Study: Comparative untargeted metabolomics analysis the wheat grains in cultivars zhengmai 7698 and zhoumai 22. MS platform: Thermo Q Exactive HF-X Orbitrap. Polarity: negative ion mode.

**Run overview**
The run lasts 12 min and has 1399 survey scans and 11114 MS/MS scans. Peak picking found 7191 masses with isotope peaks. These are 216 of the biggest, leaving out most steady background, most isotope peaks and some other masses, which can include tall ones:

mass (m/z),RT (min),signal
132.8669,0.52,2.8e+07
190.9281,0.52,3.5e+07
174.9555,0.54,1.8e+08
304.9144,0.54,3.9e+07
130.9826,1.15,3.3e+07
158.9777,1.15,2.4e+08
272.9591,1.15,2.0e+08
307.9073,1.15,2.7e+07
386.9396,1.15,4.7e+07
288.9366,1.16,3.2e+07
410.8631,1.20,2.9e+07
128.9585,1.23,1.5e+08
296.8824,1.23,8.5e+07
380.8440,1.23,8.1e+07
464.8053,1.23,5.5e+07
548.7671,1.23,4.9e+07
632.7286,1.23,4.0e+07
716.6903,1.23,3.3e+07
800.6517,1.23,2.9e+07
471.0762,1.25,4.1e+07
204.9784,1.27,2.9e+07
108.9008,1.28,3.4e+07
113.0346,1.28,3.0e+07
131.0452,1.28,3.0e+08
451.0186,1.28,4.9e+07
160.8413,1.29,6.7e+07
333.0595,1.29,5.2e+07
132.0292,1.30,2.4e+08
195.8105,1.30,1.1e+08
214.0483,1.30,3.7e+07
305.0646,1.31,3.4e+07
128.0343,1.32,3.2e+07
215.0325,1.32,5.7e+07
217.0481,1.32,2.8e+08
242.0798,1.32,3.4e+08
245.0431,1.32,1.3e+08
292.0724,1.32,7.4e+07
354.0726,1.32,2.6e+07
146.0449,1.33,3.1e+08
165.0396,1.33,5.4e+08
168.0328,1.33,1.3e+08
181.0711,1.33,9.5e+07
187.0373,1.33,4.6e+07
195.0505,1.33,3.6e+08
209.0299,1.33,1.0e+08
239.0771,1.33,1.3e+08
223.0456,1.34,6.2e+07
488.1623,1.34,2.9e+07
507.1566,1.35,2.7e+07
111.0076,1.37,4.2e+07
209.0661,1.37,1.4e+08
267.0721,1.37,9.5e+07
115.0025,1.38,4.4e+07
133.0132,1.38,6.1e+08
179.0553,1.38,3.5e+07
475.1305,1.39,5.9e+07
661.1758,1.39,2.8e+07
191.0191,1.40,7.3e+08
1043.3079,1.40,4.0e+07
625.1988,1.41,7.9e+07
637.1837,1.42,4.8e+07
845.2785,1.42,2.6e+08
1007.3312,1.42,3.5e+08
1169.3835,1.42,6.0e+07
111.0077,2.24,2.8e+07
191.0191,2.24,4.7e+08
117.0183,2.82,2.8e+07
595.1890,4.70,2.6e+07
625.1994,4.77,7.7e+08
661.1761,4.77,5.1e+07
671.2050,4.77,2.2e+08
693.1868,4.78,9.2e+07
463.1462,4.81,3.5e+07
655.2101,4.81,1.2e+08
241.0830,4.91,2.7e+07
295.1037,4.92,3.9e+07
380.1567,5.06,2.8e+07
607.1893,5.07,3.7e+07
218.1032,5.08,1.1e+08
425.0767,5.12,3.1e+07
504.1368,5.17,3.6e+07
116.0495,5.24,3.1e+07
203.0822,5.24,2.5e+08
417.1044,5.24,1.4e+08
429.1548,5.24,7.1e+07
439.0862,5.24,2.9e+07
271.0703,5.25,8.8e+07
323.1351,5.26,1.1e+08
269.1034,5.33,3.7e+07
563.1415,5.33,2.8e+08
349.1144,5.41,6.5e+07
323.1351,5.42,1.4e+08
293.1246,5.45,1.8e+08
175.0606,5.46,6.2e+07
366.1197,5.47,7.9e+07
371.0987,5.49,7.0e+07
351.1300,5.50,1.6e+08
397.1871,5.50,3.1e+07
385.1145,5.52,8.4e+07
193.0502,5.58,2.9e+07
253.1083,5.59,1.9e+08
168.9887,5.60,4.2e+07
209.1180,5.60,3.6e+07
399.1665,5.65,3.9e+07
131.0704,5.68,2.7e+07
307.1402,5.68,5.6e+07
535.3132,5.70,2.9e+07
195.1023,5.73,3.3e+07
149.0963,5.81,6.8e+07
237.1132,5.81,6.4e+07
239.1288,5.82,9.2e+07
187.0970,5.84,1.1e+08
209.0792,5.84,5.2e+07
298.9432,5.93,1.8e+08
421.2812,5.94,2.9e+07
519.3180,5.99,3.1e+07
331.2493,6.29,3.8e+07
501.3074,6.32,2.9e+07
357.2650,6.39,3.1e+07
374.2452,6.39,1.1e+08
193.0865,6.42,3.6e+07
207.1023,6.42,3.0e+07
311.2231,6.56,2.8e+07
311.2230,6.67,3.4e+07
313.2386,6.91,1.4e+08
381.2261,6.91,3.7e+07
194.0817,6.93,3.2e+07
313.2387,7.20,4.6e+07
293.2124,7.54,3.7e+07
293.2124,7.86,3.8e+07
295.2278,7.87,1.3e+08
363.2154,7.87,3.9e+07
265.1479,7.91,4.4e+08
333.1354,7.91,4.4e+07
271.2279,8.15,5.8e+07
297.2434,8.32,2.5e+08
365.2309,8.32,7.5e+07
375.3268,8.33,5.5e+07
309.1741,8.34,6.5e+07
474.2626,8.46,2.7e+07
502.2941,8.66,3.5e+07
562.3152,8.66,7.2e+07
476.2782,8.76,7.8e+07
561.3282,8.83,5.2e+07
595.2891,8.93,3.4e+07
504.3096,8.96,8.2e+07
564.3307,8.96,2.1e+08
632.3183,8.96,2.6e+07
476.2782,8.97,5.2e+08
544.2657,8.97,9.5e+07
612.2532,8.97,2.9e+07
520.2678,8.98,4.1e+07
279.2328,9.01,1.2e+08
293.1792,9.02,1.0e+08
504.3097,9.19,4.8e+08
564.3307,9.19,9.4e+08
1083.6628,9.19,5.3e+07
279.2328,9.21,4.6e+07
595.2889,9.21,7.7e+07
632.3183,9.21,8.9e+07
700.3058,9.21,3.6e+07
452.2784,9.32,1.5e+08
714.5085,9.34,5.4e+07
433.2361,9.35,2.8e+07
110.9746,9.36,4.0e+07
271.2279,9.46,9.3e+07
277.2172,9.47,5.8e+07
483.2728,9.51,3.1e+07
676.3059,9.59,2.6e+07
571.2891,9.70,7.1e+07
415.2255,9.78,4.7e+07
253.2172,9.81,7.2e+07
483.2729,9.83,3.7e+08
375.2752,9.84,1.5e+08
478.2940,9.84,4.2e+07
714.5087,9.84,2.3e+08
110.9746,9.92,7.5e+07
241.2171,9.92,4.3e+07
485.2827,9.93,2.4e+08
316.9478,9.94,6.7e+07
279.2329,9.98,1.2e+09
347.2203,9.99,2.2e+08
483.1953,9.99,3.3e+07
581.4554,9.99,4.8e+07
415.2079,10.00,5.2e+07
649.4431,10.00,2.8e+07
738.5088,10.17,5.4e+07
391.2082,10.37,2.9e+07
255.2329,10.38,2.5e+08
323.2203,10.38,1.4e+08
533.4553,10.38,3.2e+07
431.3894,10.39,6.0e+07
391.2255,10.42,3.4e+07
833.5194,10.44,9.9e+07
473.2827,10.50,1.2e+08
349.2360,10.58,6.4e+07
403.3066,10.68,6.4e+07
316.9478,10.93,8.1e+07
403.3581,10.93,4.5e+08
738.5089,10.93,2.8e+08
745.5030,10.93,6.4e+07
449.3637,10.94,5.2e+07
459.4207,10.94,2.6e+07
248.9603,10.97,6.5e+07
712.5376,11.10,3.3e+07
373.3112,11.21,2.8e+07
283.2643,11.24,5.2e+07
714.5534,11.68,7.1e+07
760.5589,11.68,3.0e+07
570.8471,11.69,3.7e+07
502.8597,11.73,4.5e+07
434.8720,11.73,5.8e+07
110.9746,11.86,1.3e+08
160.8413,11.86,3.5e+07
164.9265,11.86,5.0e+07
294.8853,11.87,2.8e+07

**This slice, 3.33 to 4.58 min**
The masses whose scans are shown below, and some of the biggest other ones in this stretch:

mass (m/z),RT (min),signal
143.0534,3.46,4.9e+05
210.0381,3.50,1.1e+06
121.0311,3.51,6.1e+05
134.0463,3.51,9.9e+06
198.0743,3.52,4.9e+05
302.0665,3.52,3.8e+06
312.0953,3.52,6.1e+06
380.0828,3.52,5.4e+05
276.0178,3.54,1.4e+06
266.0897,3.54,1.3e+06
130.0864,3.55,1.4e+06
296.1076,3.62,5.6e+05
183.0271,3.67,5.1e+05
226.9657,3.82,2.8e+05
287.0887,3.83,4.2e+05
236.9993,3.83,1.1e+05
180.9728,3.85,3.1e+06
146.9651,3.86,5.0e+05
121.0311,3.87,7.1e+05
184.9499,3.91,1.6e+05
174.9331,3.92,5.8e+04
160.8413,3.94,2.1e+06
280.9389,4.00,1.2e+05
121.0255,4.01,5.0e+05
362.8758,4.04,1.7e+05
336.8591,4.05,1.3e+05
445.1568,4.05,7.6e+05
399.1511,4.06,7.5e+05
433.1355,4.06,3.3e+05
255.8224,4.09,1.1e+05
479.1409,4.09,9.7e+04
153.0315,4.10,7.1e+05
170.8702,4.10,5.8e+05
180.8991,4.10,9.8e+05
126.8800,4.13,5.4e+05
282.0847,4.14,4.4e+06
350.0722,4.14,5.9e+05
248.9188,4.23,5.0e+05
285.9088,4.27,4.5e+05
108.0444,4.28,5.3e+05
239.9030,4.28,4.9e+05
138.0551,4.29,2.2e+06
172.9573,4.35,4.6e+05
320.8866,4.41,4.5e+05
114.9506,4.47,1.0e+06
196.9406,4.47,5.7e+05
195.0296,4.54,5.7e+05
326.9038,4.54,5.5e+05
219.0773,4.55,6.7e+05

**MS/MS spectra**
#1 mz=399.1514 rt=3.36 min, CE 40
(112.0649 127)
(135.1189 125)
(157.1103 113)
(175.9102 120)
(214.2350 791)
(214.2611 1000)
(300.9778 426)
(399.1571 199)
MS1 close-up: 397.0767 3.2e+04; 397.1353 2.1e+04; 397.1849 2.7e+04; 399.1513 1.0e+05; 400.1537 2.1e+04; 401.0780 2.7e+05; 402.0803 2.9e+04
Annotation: The ion is C15H27O12-. A better scan would help confirm this. Some main peaks are unassigned, so the spectrum may be mixed.

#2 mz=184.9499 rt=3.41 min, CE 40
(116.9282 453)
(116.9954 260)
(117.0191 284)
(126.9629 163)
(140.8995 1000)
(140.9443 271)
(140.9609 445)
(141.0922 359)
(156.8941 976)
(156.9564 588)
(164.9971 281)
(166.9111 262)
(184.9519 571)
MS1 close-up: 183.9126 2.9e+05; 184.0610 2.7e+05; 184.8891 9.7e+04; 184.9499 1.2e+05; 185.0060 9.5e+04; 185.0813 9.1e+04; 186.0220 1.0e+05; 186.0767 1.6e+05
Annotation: Likely inorganic or metal-containing ion. Confidence 0.80. The spectrum may be mixed.

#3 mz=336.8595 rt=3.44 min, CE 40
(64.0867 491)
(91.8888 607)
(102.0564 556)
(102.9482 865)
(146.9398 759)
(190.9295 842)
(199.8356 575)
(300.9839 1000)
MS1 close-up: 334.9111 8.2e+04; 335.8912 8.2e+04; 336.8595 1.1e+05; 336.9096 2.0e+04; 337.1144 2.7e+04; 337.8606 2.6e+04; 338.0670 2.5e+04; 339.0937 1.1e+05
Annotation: Likely inorganic or metal-containing ion. Confidence 0.65.

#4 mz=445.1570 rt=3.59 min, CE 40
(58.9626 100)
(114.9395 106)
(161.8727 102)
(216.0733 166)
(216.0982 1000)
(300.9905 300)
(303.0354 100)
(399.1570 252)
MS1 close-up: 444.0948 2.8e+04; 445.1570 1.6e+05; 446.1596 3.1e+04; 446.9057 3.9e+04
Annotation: The ion is C16H29O14-. Another ion of the same compound would help confirm this.

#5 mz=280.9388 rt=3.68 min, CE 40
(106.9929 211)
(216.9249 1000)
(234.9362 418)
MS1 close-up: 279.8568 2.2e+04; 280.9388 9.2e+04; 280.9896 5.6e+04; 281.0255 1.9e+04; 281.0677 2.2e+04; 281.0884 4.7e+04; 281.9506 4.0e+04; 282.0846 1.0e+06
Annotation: Likely inorganic or metal-containing ion. Confidence 0.80. The spectrum may be mixed.

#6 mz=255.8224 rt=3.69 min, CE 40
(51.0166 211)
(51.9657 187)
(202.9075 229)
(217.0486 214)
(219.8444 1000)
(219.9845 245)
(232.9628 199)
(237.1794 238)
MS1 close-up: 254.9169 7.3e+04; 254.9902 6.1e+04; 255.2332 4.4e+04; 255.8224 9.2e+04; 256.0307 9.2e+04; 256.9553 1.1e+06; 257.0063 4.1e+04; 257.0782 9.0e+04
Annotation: Likely inorganic or metal-containing ion. Confidence 0.65. The spectrum may be mixed.

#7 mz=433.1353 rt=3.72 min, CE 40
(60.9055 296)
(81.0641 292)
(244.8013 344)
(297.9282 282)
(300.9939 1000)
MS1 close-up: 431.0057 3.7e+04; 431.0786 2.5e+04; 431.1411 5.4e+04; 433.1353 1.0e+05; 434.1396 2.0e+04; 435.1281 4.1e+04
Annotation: Best ion formula, uncertain: C18H25O12-. A better scan would help confirm this. Some main peaks are unassigned, so the spectrum may be mixed.

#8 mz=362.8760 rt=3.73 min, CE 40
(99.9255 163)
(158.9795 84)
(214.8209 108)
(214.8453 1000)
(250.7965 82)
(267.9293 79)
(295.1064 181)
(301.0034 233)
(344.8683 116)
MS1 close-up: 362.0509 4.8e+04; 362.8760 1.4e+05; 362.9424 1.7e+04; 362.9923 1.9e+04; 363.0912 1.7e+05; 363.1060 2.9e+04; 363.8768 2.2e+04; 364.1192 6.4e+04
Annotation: Likely inorganic or metal-containing ion. Confidence 0.65. The spectrum may be mixed.

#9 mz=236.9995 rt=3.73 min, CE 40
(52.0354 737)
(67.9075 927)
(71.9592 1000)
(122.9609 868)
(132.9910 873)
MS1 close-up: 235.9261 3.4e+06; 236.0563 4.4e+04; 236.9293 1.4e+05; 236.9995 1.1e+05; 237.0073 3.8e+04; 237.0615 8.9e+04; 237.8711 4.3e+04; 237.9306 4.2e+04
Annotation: Likely inorganic or metal-containing ion. Confidence 0.65. The spectrum may be mixed.

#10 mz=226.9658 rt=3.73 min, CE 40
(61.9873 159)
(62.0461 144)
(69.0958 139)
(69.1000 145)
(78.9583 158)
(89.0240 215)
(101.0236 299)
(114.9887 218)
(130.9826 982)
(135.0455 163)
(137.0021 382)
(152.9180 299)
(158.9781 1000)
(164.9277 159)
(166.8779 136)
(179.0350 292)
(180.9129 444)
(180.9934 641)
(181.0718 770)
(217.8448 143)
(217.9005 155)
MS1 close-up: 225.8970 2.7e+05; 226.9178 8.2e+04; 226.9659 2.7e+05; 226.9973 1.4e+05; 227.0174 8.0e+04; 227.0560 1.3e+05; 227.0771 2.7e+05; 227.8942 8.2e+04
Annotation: Likely inorganic or metal-containing ion. A better scan would help confirm this. Confidence 0.78. The spectrum may be mixed.

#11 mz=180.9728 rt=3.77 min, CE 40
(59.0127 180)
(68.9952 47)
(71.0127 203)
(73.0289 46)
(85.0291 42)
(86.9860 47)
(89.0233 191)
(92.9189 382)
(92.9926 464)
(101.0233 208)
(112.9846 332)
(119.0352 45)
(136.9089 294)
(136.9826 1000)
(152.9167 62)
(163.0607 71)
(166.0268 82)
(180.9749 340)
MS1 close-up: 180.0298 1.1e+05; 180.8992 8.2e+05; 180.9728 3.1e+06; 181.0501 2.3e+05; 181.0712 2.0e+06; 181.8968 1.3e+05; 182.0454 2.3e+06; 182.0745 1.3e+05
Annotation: Likely inorganic or metal-containing ion. Confidence 0.80. The spectrum may be mixed.

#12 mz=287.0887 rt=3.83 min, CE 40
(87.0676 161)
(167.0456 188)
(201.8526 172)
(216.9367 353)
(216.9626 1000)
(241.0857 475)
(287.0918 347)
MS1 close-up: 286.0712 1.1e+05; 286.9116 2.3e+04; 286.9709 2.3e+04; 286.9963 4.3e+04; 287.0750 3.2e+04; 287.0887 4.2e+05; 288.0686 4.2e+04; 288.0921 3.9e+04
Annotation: Best ion formula, uncertain: C11H15N2O7-. A better scan would help confirm this. Some main peaks are unassigned, so the spectrum may be mixed.

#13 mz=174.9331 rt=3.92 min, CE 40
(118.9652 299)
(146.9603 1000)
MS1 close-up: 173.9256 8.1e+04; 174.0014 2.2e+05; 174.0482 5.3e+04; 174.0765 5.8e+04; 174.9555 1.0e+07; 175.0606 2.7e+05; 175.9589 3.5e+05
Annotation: Likely inorganic or metal-containing ion. Confidence 0.80. The spectrum may be mixed.

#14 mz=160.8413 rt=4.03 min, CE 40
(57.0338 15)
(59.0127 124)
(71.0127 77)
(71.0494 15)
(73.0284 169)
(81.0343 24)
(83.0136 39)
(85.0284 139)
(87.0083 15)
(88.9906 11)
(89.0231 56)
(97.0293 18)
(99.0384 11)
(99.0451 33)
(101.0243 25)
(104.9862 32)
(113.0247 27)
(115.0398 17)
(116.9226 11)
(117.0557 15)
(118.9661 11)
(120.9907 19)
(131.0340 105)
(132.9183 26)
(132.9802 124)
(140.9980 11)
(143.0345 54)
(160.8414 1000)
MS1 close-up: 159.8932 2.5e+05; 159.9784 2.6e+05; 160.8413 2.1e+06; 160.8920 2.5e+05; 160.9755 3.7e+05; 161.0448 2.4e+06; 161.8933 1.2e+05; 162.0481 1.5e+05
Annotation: Unknown. The spectrum may be mixed.

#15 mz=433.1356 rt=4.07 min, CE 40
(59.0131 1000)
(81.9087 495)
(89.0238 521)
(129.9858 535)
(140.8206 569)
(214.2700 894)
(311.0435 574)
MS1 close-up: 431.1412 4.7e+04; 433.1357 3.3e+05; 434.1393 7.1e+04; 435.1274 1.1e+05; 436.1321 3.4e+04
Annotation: Best ion formula, uncertain: C18H25O12-. Some main peaks are unassigned, so the spectrum may be mixed.

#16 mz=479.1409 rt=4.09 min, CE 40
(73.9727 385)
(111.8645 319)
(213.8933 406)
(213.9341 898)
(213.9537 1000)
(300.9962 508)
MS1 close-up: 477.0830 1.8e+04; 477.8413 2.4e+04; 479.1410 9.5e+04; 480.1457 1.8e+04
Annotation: Best ion formula, uncertain: C19H27O14-. Another ion of the same compound would help confirm this. Some main peaks are unassigned, so the spectrum may be mixed.

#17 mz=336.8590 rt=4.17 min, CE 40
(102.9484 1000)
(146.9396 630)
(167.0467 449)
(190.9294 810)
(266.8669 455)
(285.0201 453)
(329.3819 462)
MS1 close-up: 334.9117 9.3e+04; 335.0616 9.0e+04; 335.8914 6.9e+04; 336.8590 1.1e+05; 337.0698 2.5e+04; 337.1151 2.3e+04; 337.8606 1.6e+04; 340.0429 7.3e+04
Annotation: Likely inorganic or metal-containing ion. Confidence 0.65.

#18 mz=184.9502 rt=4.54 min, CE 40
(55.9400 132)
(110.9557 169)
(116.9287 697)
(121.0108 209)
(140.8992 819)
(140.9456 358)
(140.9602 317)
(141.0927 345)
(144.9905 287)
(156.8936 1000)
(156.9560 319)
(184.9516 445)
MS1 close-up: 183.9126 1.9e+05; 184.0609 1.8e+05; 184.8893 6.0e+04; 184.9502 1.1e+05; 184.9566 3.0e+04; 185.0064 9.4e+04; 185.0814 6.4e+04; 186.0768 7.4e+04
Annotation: Likely inorganic or metal-containing ion. Confidence 0.80. The spectrum may be mixed.

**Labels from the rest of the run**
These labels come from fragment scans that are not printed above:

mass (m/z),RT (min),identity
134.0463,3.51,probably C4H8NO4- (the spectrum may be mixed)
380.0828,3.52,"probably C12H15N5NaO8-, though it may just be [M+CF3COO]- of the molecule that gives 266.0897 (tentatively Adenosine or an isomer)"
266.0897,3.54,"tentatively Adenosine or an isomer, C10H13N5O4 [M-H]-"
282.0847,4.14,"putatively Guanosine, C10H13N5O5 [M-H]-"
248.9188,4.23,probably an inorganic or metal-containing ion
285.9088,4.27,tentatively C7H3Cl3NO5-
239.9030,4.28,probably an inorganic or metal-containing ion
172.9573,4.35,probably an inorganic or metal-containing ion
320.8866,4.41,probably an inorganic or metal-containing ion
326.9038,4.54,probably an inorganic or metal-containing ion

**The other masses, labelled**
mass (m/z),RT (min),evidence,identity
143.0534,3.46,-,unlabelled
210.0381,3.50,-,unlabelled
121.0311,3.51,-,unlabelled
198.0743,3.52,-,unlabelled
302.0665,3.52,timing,probably [M+Cl]- of the molecule that gives 266.0897 (tentatively Adenosine or an isomer)
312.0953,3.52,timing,probably [M+HCOO]- of the molecule that gives 266.0897 (tentatively Adenosine or an isomer)
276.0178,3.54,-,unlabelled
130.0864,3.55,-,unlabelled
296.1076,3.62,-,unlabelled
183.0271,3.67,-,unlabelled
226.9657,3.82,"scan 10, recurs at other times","probably an inorganic or metal-containing ion (perhaps background, or a peak's tail)"
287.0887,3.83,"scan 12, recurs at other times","tentatively C11H15N2O7- (the spectrum may be mixed) (perhaps background, or a peak's tail)"
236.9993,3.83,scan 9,probably an inorganic or metal-containing ion
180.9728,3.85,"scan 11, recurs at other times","probably an inorganic or metal-containing ion (perhaps background, or a peak's tail)"
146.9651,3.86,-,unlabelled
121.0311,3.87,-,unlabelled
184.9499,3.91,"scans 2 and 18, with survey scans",probably an isotope peak of 182.9542
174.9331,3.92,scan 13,probably an inorganic or metal-containing ion
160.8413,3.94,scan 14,unlabelled
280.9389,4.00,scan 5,probably an inorganic or metal-containing ion
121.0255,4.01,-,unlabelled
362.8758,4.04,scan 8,probably an inorganic or metal-containing ion
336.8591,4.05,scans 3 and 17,probably an inorganic or metal-containing ion
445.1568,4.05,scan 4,probably C16H29O14-
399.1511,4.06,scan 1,probably C15H27O12- (the spectrum may be mixed)
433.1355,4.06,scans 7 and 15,tentatively C18H25O12- (the spectrum may be mixed)
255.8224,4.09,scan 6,probably an inorganic or metal-containing ion
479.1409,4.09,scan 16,tentatively C19H27O14- (the spectrum may be mixed)
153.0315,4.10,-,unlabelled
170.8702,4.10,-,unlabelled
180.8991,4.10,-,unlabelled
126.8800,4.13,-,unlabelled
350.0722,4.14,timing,probably [M-H+HCOONa]- of the molecule that gives 282.0847 (putatively Guanosine)
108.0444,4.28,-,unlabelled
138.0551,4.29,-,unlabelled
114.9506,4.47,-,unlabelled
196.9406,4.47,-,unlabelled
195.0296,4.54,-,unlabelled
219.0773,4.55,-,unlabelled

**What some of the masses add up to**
- At 3.54 min, 3 masses probably come from one molecule, tentatively Adenosine or an isomer (C10H13N5O4): 266.0897 [M-H]-, 312.0953 [M+HCOO]- and 302.0665 [M+Cl]-.
- At 4.14 min, 2 masses probably come from one molecule, putatively Guanosine (C10H13N5O5): 282.0847 [M-H]- and 350.0722 [M-H+HCOONa]-.